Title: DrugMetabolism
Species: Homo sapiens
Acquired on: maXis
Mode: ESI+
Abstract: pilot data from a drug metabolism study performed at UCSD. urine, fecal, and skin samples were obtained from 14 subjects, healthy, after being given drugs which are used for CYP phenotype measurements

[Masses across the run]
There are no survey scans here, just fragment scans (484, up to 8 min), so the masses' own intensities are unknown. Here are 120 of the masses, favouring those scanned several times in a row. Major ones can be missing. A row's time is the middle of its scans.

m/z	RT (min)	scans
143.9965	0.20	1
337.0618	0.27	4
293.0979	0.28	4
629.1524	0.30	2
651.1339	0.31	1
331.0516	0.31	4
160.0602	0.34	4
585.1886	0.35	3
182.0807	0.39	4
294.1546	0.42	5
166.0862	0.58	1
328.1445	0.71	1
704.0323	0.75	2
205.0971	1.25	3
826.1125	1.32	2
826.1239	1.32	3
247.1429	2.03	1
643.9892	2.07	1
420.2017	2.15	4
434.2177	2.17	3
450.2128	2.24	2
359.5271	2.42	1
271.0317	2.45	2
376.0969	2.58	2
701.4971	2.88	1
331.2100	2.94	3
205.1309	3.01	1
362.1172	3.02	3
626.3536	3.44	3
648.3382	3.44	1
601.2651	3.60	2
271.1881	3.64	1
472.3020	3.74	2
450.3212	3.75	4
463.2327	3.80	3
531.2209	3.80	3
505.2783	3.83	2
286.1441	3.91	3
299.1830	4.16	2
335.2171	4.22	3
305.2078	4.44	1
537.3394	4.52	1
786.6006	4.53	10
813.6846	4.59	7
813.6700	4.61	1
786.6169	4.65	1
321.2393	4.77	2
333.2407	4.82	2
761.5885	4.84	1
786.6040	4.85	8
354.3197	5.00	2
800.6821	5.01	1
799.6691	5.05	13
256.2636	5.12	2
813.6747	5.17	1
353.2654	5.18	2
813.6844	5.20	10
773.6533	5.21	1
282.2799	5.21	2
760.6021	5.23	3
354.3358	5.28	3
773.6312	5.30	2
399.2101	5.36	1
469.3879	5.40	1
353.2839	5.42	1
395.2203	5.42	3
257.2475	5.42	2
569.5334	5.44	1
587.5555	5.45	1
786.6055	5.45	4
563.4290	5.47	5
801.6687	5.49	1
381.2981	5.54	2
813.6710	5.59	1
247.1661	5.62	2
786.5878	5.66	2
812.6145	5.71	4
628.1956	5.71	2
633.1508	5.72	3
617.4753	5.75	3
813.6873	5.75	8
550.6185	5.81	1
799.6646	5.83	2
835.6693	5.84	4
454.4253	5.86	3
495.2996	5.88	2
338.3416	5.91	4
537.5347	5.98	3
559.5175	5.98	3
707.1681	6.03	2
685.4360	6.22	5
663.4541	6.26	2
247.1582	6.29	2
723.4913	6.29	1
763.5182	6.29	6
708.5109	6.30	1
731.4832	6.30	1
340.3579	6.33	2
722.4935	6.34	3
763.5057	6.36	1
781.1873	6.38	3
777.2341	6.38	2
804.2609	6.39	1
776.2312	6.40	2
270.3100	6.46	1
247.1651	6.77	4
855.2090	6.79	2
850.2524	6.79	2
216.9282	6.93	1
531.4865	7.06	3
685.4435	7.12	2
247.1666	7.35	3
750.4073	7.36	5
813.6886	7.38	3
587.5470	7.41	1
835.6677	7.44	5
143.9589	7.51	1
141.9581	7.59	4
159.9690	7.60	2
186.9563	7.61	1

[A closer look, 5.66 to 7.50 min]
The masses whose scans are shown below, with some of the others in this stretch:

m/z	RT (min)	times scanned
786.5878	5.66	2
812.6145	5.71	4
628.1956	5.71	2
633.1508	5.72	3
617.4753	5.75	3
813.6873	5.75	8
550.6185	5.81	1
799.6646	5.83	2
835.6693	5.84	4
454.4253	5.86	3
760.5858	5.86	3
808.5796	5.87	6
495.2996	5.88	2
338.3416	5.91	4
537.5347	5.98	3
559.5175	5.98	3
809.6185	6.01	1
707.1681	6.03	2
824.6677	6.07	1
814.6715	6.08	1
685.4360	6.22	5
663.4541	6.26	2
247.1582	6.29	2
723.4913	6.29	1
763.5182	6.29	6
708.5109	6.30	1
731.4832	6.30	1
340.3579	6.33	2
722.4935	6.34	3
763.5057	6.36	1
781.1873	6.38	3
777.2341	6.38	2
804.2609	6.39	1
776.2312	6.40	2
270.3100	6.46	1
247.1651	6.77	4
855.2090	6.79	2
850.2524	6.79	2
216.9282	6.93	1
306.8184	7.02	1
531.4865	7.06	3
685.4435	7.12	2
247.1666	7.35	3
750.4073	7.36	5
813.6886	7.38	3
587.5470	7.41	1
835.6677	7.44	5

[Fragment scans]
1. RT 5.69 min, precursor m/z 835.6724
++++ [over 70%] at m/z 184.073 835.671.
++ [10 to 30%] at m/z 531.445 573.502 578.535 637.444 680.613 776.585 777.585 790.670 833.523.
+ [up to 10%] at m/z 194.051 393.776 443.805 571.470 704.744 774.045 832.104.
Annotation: Composition C47H93N2NaO6P+; not identified further. Estimated probability 0.92. Class: Sphingolipids. Another ion of the same compound would help confirm this.
Peaks:
  776.585 = C44H84NNaO6P+ (loss of C3H9N)
  777.585 = C43H83N2NaO6P+ (loss of C4H10)
  835.671 = precursor

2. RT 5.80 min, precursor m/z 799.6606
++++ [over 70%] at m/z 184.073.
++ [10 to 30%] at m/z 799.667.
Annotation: Lipid SM 41:2;O2 (C46H91N2O6P, [M+H]+); chains and positions are not fixed. Estimated probability 0.98.

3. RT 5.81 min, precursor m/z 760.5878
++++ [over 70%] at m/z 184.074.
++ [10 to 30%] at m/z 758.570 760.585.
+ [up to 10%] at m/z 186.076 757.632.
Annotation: Level 3: PC 34:1 | C42H82NO8P | [M+H]+.

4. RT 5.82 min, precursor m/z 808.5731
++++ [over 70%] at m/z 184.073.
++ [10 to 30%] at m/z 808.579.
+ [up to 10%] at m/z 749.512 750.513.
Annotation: Ion formula probably C44H84NNaO8P+. This scan alone may not settle the call. Estimated probability 0.60.
Peaks:
  749.512 = C41H75NaO8P+ (loss of C3H9N)
  808.579 = precursor

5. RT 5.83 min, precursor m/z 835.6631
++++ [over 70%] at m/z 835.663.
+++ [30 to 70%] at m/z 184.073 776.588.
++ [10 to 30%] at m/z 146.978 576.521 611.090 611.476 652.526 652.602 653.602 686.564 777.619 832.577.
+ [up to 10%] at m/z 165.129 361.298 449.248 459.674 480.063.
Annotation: Ion formula probably C47H93N2NaO6P+. Estimated probability 0.58.
Peaks:
  776.588 = C44H84NNaO6P+ (loss of C3H9N)
  835.663 = precursor

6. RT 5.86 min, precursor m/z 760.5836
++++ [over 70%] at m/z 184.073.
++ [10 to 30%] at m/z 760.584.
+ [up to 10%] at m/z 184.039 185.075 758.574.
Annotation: Level 3: PC 34:1 | C42H82NO8P | [M+H]+.

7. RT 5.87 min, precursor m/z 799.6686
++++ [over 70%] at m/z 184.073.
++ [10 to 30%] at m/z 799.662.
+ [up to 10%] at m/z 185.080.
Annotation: [M+H]+ of SM 41:2;O2, C46H91N2O6P (rule-based lipid annotation).

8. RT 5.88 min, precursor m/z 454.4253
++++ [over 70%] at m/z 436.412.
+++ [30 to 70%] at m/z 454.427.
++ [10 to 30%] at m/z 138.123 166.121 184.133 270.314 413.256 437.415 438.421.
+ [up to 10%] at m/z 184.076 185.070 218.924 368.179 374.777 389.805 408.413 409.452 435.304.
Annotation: Composition C28H56NO3+; not identified further. Estimated probability 0.91.
Peaks:
  166.121 = C10H16NO+
  184.133 = C10H18NO2+
  270.314 = C18H40N+
  436.412 = C28H54NO2+ (loss of H2O)
  454.427 = precursor

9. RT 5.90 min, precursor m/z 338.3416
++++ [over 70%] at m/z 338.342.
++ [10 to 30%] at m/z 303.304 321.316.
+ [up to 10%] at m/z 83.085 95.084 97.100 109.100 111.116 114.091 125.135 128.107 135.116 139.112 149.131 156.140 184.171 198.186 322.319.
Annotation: Lipid FA 22:1 amide (C22H43NO, [M+H]+); chains and positions are not fixed. Estimated probability 0.96.
Peaks:
  83.085 = C6H11+
  95.084 = C7H11+
  97.100 = C7H13+
  109.100 = C8H13+
  111.116 = C8H15+
  114.091 = C6H12NO+
  128.107 = C7H14NO+
  135.116 = C10H15+
  139.112 = C9H15O+
  149.131 = C11H17+
  198.186 = C12H24NO+
  303.304 = C22H39+ (loss of H2O + NH3)
  321.316 = C22H41O+ (loss of NH3)
  338.342 = precursor

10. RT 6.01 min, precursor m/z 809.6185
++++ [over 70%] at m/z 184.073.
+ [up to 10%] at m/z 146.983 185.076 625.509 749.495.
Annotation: Ion formula probably C46H86N2O7P+. Another ion of the same compound would help confirm this. Estimated probability 0.65.
Peaks:
  146.983 = C4H4O4P+

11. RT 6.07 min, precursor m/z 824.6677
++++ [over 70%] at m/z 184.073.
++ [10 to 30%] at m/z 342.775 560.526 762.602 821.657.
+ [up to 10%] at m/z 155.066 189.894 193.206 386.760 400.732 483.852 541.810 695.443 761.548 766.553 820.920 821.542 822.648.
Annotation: Ion formula probably C47H91N3O6P+. Another ion of the same compound would help confirm this. Estimated probability 0.56.

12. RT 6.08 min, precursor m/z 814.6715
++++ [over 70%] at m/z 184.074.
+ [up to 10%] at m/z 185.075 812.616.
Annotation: Formula only (level 4): ion C47H93NO7P+; adduct uncertain.

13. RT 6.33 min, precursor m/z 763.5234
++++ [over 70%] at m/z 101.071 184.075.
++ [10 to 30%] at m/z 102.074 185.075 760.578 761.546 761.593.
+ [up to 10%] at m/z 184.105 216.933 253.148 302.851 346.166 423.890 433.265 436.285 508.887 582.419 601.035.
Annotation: A weak lead: PS 33:2, C39H72NO10P, [M+NH4]+. Estimated probability 0.58.
Peaks:
  101.071 = C4H9N2O+
  184.075 = C12H10NO+

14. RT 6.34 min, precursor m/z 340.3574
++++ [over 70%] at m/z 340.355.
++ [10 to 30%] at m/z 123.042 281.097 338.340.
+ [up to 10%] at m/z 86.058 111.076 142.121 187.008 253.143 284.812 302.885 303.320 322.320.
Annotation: Ion formula probably C22H46NO+. This scan alone may not settle the call.

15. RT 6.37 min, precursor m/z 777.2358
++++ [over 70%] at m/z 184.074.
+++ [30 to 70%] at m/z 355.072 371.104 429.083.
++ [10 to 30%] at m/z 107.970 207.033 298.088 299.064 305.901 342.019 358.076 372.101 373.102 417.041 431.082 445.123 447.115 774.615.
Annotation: Reads as siloxane background ion. This scan alone may not settle the call. Estimated probability 0.93.

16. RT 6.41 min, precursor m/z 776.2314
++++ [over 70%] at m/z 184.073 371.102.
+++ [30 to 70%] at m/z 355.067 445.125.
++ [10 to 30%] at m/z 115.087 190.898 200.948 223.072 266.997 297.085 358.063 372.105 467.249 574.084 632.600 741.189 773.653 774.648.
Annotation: Mass differences fit H2O + NH3 to 741.189. Small ions: 115.087 C5H11N2O+. No formula scored well. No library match.

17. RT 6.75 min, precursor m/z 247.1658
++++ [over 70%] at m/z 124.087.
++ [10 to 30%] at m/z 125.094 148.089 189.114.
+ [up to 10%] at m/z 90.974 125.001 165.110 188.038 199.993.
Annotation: Ion formula probably C12H19N6+. Estimated probability 0.74.
Peaks:
  124.087 = C6H10N3+
  189.114 = C10H13N4+ (loss of C2H6N2)

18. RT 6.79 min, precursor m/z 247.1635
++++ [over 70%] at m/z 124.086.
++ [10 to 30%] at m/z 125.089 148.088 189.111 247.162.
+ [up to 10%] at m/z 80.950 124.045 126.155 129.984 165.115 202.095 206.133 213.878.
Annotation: Ion formula probably C12H19N6+. This scan alone may not settle the call. Estimated probability 0.83.
Peaks:
  124.086 = C6H10N3+
  189.111 = C10H13N4+ (loss of C2H6N2)

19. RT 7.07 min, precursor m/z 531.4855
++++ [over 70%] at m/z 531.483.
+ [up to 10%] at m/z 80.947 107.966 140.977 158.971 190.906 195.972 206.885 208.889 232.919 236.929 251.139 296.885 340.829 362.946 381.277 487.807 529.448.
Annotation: Composition C32H64N2NaO2+; not identified further. Another ion of the same compound would help confirm this.

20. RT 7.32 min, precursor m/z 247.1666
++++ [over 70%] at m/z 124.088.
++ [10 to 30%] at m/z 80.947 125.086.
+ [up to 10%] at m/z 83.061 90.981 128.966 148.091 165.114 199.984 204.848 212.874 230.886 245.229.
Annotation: Ion formula probably C12H19N6+. This scan alone may not settle the call. Estimated probability 0.90.
Peaks:
  83.061 = C4H7N2+
  124.088 = C6H10N3+
  165.114 = C8H13N4+ (loss of C4H6N2)

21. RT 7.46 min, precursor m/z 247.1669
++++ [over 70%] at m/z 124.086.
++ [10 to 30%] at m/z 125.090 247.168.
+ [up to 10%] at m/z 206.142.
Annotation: Composition C12H19N6+; not identified further. Estimated probability 0.92.
Peaks:
  124.086 = C6H10N3+
  247.168 = precursor

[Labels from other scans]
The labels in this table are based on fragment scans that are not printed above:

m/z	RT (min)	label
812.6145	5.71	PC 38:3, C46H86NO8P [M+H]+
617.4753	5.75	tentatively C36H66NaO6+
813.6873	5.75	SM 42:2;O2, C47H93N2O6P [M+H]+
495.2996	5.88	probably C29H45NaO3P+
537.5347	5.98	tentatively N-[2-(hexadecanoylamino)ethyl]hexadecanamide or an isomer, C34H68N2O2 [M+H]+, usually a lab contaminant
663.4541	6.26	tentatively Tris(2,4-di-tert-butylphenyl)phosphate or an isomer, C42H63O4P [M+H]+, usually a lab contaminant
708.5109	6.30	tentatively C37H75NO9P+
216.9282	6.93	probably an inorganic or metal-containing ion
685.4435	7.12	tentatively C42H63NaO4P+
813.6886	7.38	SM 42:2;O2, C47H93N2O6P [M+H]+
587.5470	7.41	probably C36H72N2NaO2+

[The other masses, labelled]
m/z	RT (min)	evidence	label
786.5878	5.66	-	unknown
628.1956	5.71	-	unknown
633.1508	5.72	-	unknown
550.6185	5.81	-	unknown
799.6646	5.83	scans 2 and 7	SM 41:2;O2, C46H91N2O6P [M+H]+
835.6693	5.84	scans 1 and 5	probably C47H93N2NaO6P+
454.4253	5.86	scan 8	C28H56NO3+
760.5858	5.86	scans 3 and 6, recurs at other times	PC 34:1, C42H82NO8P [M+H]+ (perhaps background, or a peak's tail)
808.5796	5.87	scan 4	tentatively C44H84NNaO8P+
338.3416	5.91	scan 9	FA 22:1 amide, C22H43NO [M+H]+, usually a lab contaminant
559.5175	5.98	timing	probably [M+Na]+ of the molecule that gives 537.5347 (tentatively N-[2-(hexadecanoylamino)ethyl]hexadecanamide or an isomer), usually a lab contaminant
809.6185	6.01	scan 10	tentatively C46H86N2O7P+
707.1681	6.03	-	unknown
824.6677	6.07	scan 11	tentatively C47H91N3O6P+
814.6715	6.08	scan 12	C47H93NO7P+
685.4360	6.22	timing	probably [M+Na]+ of the molecule that gives 663.4541 (tentatively Tris(2,4-di-tert-butylphenyl)phosphate or an isomer), usually a lab contaminant
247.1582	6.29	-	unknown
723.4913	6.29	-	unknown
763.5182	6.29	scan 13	tentatively PS 33:2, C39H72NO10P [M+NH4]+
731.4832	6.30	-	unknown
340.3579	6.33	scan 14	tentatively C22H46NO+
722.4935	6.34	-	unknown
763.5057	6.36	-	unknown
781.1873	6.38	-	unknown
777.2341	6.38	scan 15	probably a siloxane background ion
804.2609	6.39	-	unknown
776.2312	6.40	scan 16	unknown
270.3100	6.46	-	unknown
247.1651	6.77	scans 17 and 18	tentatively C12H19N6+
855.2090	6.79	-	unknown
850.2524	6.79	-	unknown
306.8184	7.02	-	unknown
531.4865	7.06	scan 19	probably C32H64N2NaO2+
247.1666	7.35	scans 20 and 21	tentatively C12H19N6+
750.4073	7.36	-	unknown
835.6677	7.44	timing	probably [M+Na]+ of the molecule that gives 813.6886 (SM 42:2;O2)

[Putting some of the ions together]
- At 5.98 min, 2 masses probably come from one molecule, tentatively N-[2-(hexadecanoylamino)ethyl]hexadecanamide or an isomer (C34H68N2O2), usually a lab contaminant: 537.5347 [M+H]+ and 559.5175 [M+Na]+.
- At 6.26 min, 2 masses probably come from one molecule, tentatively Tris(2,4-di-tert-butylphenyl)phosphate or an isomer (C42H63O4P), usually a lab contaminant: 663.4541 [M+H]+ and 685.4360 [M+Na]+.
- At 7.38 min, 2 masses probably come from one molecule, SM 42:2;O2 (C47H93N2O6P): 813.6886 [M+H]+ and 835.6677 [M+Na]+.